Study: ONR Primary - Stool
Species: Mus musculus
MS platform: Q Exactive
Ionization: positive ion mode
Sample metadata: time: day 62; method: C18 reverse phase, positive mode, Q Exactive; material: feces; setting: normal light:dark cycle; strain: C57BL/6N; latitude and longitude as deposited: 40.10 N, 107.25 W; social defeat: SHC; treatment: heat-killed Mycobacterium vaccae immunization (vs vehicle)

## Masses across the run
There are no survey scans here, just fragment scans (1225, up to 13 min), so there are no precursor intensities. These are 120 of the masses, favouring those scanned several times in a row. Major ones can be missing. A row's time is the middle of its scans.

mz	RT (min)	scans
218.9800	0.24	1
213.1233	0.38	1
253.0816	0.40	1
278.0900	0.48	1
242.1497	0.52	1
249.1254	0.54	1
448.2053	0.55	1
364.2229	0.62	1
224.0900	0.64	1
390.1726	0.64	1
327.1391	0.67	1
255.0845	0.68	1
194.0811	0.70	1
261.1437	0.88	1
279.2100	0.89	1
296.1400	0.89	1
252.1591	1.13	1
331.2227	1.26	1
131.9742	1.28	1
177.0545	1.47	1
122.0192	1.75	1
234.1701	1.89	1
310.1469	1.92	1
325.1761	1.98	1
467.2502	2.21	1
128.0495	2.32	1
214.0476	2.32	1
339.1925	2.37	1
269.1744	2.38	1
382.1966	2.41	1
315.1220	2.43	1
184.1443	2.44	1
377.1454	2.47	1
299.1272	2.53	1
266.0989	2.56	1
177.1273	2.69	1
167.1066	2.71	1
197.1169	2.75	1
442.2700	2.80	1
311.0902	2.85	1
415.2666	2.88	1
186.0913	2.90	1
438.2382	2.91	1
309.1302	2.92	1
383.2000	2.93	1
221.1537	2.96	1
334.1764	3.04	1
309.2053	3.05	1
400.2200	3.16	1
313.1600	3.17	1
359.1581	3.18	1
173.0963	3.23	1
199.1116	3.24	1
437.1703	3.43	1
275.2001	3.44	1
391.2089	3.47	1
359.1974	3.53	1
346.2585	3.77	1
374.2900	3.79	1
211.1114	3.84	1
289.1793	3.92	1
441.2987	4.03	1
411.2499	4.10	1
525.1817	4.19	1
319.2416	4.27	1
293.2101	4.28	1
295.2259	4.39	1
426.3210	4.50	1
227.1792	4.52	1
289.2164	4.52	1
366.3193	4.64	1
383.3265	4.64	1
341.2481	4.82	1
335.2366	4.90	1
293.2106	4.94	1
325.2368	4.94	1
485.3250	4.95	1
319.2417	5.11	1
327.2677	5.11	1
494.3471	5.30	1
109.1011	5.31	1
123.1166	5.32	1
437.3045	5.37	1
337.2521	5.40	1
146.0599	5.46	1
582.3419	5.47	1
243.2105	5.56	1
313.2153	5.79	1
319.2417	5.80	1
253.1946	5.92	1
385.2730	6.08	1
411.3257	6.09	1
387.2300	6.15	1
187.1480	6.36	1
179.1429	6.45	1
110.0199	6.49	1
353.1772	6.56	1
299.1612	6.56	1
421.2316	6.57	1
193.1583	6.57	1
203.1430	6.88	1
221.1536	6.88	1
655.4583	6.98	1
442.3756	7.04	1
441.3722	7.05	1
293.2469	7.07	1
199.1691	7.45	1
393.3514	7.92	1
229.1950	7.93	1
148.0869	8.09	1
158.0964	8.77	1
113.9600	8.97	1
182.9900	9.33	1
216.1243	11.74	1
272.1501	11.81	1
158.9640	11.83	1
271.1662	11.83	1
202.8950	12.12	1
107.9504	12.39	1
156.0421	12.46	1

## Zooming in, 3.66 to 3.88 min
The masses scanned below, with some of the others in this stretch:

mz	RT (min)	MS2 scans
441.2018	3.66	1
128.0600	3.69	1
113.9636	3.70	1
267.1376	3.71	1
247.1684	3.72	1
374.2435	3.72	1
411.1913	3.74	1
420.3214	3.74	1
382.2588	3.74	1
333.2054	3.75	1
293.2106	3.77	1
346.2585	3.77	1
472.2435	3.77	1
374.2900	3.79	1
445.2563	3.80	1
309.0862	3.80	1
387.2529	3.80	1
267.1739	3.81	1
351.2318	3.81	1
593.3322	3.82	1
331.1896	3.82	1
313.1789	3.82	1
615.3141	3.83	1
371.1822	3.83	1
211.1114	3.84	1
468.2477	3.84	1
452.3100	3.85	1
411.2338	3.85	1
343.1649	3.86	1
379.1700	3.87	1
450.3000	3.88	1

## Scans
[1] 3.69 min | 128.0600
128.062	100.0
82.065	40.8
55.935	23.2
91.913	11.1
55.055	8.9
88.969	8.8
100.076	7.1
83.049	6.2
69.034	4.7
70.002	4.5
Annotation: Low-mass fragments fit 82.065 C5H8N+, 69.034 C4H5O+, 55.055 C4H7+. No formula scored well. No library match.

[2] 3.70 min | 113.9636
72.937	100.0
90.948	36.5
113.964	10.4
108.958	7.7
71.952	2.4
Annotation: Likely iron adduct ion: FeC2H4NO+.

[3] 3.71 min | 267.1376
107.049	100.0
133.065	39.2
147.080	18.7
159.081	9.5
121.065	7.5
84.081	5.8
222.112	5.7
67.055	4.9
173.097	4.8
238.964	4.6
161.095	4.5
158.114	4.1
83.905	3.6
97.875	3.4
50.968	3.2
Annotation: C18H19O2+; most likely C18H18O2 as [M+H]+. No structure assigned.
Structure candidates for C18H18O2 [M+H]+, most likely first:
  4b,5,6,10b,11,12-hexahydrochrysene-2,8-diol, Oc1ccc2c(c1)CCC1c3ccc(O)cc3CCC21 (0.08)
  Oc1ccc2c(c1)CCC1(C2)Cc2ccc(O)cc2C1 (0.05)
  Oc1ccc2c(c1)CC1(CC2)Cc2ccc(O)cc2C1 (0.04)
  something else (0.83)
Peak formulas, by exact mass:
  67.055 C5H7+
  107.049 C7H7O+
  121.065 C8H9O+
  133.065 C9H9O+
  147.080 C10H11O+
  159.081 C11H11O+

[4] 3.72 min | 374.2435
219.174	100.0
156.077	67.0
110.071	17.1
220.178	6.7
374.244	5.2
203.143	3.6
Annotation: C21H32N3O3+; most likely C21H31N3O3 as [M+H]+. No structure assigned.
Structure candidates for C21H31N3O3 [M+H]+, most likely first:
  CC(C)(C)c1cc(CNC(Cc2cnc[nH]2)C(=O)O)cc(C(C)(C)C)c1O (in silico) (0.20)
  something else (0.80)
Peak formulas, by exact mass:
  110.071 C5H8N3+
  156.077 C6H10N3O2+
  219.174 C15H23O+
  374.244 C21H32N3O3+ precursor

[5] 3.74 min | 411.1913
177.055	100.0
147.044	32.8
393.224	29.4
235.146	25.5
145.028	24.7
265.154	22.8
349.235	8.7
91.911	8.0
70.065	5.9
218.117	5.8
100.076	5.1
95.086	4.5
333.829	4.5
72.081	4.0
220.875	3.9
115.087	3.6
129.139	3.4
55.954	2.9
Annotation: Tentatively COc1cc(C=CC(=O)NCCCCNC(=O)C=Cc2ccc(O)cc2)ccc1O (C23H26N2O5, [M+H]+). Likely class: Cinnamic acids and derivatives.
Structure candidates for C23H26N2O5 [M+H]+, most likely first:
  COc1cc(C=CC(=O)NCCCCNC(=O)C=Cc2ccc(O)cc2)ccc1O (0.51)
  Coumaroyl feruloylputrescine, COc1cc(C=CC(=O)N(CCCCN)C(=O)C=Cc2ccc(O)cc2)ccc1O (0.06)
  something else (0.43)
Peak formulas, by exact mass:
  70.065 C4H8N+
  95.086 C7H11+
  100.076 C5H10NO+
  145.028 C9H5O2+
  147.044 C9H7O2+
  177.055 C10H9O3+
  218.117 C13H16NO2+
  265.154 C14H21N2O3+

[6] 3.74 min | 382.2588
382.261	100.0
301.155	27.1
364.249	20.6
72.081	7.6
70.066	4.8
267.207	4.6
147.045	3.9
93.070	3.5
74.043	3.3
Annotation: Tentative composition C21H36NO5+.

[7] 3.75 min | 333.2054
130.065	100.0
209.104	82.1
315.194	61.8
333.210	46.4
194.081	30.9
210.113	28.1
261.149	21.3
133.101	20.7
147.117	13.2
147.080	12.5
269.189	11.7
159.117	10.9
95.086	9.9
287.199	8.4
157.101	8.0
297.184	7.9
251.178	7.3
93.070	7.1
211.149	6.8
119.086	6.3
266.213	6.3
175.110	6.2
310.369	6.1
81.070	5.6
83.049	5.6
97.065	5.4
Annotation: Tentative composition C20H29O4+.

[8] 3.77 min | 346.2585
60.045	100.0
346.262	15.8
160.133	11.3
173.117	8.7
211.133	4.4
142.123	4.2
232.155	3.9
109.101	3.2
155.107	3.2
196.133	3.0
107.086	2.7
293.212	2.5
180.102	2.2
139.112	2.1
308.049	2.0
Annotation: Candidate ion formulas, none certain: C18H36NO5+, score 0.84. If C18H36NO5+: fragments: 173.117 C9H17O3+, 160.133 C8H18NO2+, 142.123 C8H16NO+, 60.045 C2H6NO+. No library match.

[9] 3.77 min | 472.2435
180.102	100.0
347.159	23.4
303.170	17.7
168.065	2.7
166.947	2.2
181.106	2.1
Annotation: Candidate ion formulas, none certain: C25H34N3O6+, score 0.41. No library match.

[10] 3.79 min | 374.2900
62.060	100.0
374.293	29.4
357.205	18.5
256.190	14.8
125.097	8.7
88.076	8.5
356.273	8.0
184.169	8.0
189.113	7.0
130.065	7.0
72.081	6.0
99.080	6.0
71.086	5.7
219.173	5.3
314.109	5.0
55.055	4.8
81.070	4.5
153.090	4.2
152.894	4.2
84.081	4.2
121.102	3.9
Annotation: C20H40NO5+; most likely C20H39NO5 as [M+H]+. No structure assigned.
Peak formulas, by exact mass:
  55.055 C4H7+
  62.060 C2H8NO+
  71.086 C5H11+
  72.081 C4H10N+
  81.070 C6H9+
  84.081 C5H10N+
  88.076 C4H10NO+
  99.080 C6H11O+
  125.097 C8H13O+
  130.065 C9H8N+
  153.090 C9H13O2+
  184.169 C11H22NO+
  189.113 C9H17O4+
  256.190 C14H26NO3+
  374.293 C20H40NO5+ precursor

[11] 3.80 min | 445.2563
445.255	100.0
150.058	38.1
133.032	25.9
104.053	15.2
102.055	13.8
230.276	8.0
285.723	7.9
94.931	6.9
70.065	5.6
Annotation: Low-mass fragments fit 102.055 C4H8NO2+, 70.065 C4H8N+. No formula scored well. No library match.

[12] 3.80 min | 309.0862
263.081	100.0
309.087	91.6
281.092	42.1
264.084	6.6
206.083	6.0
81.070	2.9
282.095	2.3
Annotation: Likely Flazin, O=C(O)c1cc2c([nH]c3ccccc32)c(-c2ccc(CO)o2)n1 (C17H12N2O4, [M+H]+).
Structure candidates for C17H12N2O4 [M+H]+, most likely first:
  Flazin, O=C(O)c1cc2c([nH]c3ccccc32)c(-c2ccc(CO)o2)n1 (0.76)
  something else (0.24)
Peak formulas, by exact mass:
  263.081 C16H11N2O2+ loss of CH2O2
  281.092 C16H13N2O3+ loss of CO
  309.087 C17H13N2O4+ precursor

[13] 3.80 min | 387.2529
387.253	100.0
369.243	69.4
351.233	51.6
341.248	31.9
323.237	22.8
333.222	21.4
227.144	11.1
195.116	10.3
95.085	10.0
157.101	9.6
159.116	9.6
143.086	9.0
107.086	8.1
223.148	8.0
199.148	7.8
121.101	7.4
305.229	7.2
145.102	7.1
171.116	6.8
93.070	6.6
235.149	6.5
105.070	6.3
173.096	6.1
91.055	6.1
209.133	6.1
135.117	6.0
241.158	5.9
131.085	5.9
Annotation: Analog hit: Dehydrocholic acid | CC(CCC(=O)O)C1CCC2C3C(=O)CC4CC(=O)CCC4(C)C3CC(=O)C12C | [M+H-H2O]+ | delta +2.0157 | +H2. That gives C24H35O4+. The scaffold is a hypothesis.
Peak formulas, by exact mass:
  93.070 C7H9+
  95.085 C7H11+
  107.086 C8H11+
  121.101 C9H13+
  131.085 C10H11+
  145.102 C11H13+
  157.101 C12H13+
  159.116 C12H15+
  173.096 C12H13O+
  195.116 C15H15+
  199.148 C15H19+
  209.133 C16H17+
  223.148 C17H19+
  227.144 C16H19O+
  241.158 C17H21O+
  323.237 C23H31O+ loss of CH2O2 + H2O
  333.222 C24H29O+ loss of 3 H2O
  341.248 C23H33O2+ loss of CH2O2
  351.233 C24H31O2+ loss of 2 H2O
  369.243 C24H33O3+ loss of H2O
  387.253 C24H35O4+ precursor

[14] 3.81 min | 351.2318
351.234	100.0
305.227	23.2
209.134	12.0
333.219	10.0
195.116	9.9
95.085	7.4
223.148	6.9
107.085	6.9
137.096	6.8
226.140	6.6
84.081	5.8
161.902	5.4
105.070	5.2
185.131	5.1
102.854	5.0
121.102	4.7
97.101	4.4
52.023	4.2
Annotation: Neutral losses: CH2O2 to 305.227. Low-mass fragments fit 137.096 C9H13O+, 121.102 C9H13+, 107.085 C8H11+, 105.070 C8H9+, 97.101 C7H13+, 95.085 C7H11+, 84.081 C5H10N+. Often a marker: 84.081 (lysine or pipecolate immonium); isomers are possible. No formula scored well. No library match.

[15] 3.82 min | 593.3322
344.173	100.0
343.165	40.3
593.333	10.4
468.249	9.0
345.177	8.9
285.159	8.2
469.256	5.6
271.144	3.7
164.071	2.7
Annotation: C33H45N4O6+; most likely C33H44N4O6 as [M+H]+. No structure assigned.
Structure candidates for C33H44N4O6 [M+H]+, most likely first:
  CCC1=C(C)C(Cc2[nH]c(C=C3N=C(CC4NC(=O)C(C)C4CC)C(C)=C3CCC(=O)O)c(CCC(=O)O)c2C)NC1=O (in silico) (0.16)
  something else (0.84)
Peak formulas, by exact mass:
  285.159 C17H21N2O2+
  343.165 C19H23N2O4+
  344.173 C19H24N2O4+•
  468.249 C26H34N3O5+
  593.333 C33H45N4O6+ precursor

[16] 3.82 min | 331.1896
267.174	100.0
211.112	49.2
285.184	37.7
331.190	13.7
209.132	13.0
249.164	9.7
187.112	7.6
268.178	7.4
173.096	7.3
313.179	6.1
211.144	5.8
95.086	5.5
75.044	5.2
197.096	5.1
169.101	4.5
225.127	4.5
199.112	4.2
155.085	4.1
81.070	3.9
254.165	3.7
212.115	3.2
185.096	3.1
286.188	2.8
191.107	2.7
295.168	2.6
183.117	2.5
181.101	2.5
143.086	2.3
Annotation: Tentatively 15-Hydroxy-7-oxodehydroabietic acid, CC(C)(O)c1ccc2c(c1)C(=O)CC1C(C)(C(=O)O)CCCC21C or a related isomer (C20H26O4, [M+H]+).
Structure candidates for C20H26O4 [M+H]+, most likely first:
  15-Hydroxy-7-oxodehydroabietic acid, CC(C)(O)c1ccc2c(c1)C(=O)CC1C(C)(C(=O)O)CCCC21C (0.25)
  C=C(CO)c1ccc2c(c1)C(O)CC1C(C)(C(=O)O)CCCC21C (0.12)
  something else (0.63)
Peak formulas, by exact mass:
  75.044 C3H7O2+
  95.086 C7H11+
  155.085 C12H11+
  169.101 C13H13+
  173.096 C12H13O+
  187.112 C13H15O+
  197.096 C14H13O+
  199.112 C14H15O+
  209.132 C16H17+
  211.112 C15H15O+
  225.127 C16H17O+
  249.164 C19H21+
  267.174 C19H23O+ loss of CH2O2 + H2O
  285.184 C19H25O2+ loss of CH2O2
  313.179 C20H25O3+ loss of H2O
  331.190 C20H27O4+ precursor

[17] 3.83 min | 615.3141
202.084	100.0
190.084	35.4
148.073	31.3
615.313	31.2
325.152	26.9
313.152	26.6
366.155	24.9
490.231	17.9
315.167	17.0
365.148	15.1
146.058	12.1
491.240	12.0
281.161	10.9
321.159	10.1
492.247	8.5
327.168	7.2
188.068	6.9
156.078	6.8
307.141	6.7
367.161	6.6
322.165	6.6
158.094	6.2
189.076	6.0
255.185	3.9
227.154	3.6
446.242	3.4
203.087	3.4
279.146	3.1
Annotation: Appears at about the same time as scan 15, and together they fit one molecule, C33H44N4O6, as [M+H]+ there and [M+Na]+ here. Tentatively Urobilinogen, CCC1=C(C)C(Cc2[nH]c(Cc3[nH]c(CC4NC(=O)C(C)=C4CC)c(C)c3CCC(=O)O)c(CCC(=O)O)c2C)NC1=O (C33H44N4O6, [M+Na]+).
Structure candidates for C33H44N4O6 [M+Na]+, most likely first:
  Urobilinogen, CCC1=C(C)C(Cc2[nH]c(Cc3[nH]c(CC4NC(=O)C(C)=C4CC)c(C)c3CCC(=O)O)c(CCC(=O)O)c2C)NC1=O (0.64)
  CCC1=C(C)C(Cc2[nH]c(Cc3[nH]c(CC4NC(=O)C(CC)=C4C)c(C)c3CCC(=O)O)c(CCC(=O)O)c2C)NC1=O (0.04)
  something else (0.32)
Peak formulas, by exact mass:
  146.058 C7H9NNaO+
  148.073 C7H11NNaO+
  156.078 C9H11NNa+
  158.094 C9H13NNa+
  188.068 C9H11NNaO2+
  189.076 C8H13O5+
  190.084 C9H13NNaO2+
  202.084 C10H13NNaO2+
  281.161 C13H21N4O3+
  313.152 C16H22N2NaO3+
  322.165 C17H24NO5+
  325.152 C17H22N2NaO3+
  327.168 C17H24N2NaO3+
  490.231 C26H33N3NaO5+
  491.240 C28H36NaO6+
  492.247 C26H35N3NaO5+
  615.313 C33H44N4NaO6+ precursor

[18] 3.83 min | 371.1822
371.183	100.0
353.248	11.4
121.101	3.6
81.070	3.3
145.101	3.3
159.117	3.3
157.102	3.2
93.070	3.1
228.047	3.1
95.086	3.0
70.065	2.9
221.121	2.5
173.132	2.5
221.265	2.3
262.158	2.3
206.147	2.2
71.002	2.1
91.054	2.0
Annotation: Low-mass fragments fit 159.117 C12H15+, 157.102 C12H13+, 145.101 C11H13+, 121.101 C9H13+, 95.086 C7H11+, 93.070 C7H9+, 91.054 C7H7+, 81.070 C6H9+, 70.065 C4H8N+. Often a marker: 91.054 (benzyl or tropylium), 70.065 (proline immonium); isomers are possible. No formula scored well. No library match.

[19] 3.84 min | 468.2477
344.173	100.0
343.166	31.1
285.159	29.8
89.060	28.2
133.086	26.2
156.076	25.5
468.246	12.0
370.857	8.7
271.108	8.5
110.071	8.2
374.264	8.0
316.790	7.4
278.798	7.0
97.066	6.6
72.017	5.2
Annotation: Low-mass fragments fit 156.076 C6H10N3O2+, 133.086 C6H13O3+, 110.071 C5H8N3+, 89.060 C4H9O2+. Often a marker: 133.086 (polyethylene glycol unit), 89.060 (polyethylene glycol unit); isomers are possible. No formula scored well. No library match.

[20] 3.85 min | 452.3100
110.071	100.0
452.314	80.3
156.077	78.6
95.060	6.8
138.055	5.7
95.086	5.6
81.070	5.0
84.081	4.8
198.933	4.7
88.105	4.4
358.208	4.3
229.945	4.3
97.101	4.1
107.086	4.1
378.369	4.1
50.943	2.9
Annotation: C24H42N3O5+; most likely C24H41N3O5 as [M+H]+. No structure assigned. A better scan would help confirm this.
Structure candidates for C24H41N3O5 [M+H]+, most likely first:
  O=C(O)CCCCCCCCCCCCCCCCC(=O)NC(Cc1cnc[nH]1)C(=O)O (in silico) (0.09)
  O=C(CCCCCCCC1OC1CCCCCCCCO)NC(Cc1cnc[nH]1)C(=O)O (in silico) (0.03)
  something else (0.88)
Peak formulas, by exact mass:
  81.070 C6H9+
  84.081 C5H10N+
  95.060 C5H7N2+
  95.086 C7H11+
  97.101 C7H13+
  107.086 C8H11+
  110.071 C5H8N3+
  138.055 C7H8NO2+
  156.077 C6H10N3O2+
  452.314 C24H42N3O5+ precursor

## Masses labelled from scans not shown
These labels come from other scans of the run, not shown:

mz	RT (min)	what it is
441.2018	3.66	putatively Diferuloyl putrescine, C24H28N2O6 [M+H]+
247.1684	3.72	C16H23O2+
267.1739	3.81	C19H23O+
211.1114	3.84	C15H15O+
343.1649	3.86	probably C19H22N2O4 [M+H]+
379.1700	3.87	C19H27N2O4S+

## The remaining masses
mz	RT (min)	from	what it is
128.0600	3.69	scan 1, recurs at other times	unknown (perhaps background, or a peak's tail)
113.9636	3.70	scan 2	probably an iron adduct ion
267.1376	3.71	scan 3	probably C18H18O2 [M+H]+
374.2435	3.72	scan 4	probably C21H31N3O3 [M+H]+
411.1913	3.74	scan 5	tentatively COc1cc(C=CC(=O)NCCCCNC(=O)C=Cc2ccc(O)cc2)ccc1O, C23H26N2O5 [M+H]+
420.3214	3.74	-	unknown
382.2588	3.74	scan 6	tentatively C21H36NO5+
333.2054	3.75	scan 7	tentatively C20H29O4+
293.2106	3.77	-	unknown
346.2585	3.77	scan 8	unknown
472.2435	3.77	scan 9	unknown
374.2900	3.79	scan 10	probably C20H39NO5 [M+H]+
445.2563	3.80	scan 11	unknown
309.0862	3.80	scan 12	likely Flazin, C17H12N2O4 [M+H]+
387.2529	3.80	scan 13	C24H35O4+
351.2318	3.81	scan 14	unknown
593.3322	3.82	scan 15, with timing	probably [M+H]+ of the molecule that gives 615.3141 (tentatively Urobilinogen)
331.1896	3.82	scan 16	tentatively 15-Hydroxy-7-oxodehydroabietic acid or an isomer, C20H26O4 [M+H]+
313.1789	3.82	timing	probably [M+H-H2O]+ of the molecule that gives 331.1896 (tentatively 15-Hydroxy-7-oxodehydroabietic acid or an isomer)
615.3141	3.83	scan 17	tentatively Urobilinogen, C33H44N4O6 [M+Na]+
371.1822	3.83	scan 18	unknown
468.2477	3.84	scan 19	unknown
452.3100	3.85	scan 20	probably C24H41N3O5 [M+H]+
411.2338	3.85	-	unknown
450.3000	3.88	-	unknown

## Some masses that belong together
- At 3.82 min, 2 masses probably come from one molecule, tentatively 15-Hydroxy-7-oxodehydroabietic acid or an isomer (C20H26O4): 331.1896 [M+H]+ and 313.1789 [M+H-H2O]+.
- At 3.83 min, 2 masses probably come from one molecule, tentatively Urobilinogen (C33H44N4O6): 615.3141 [M+Na]+ and 593.3322 [M+H]+.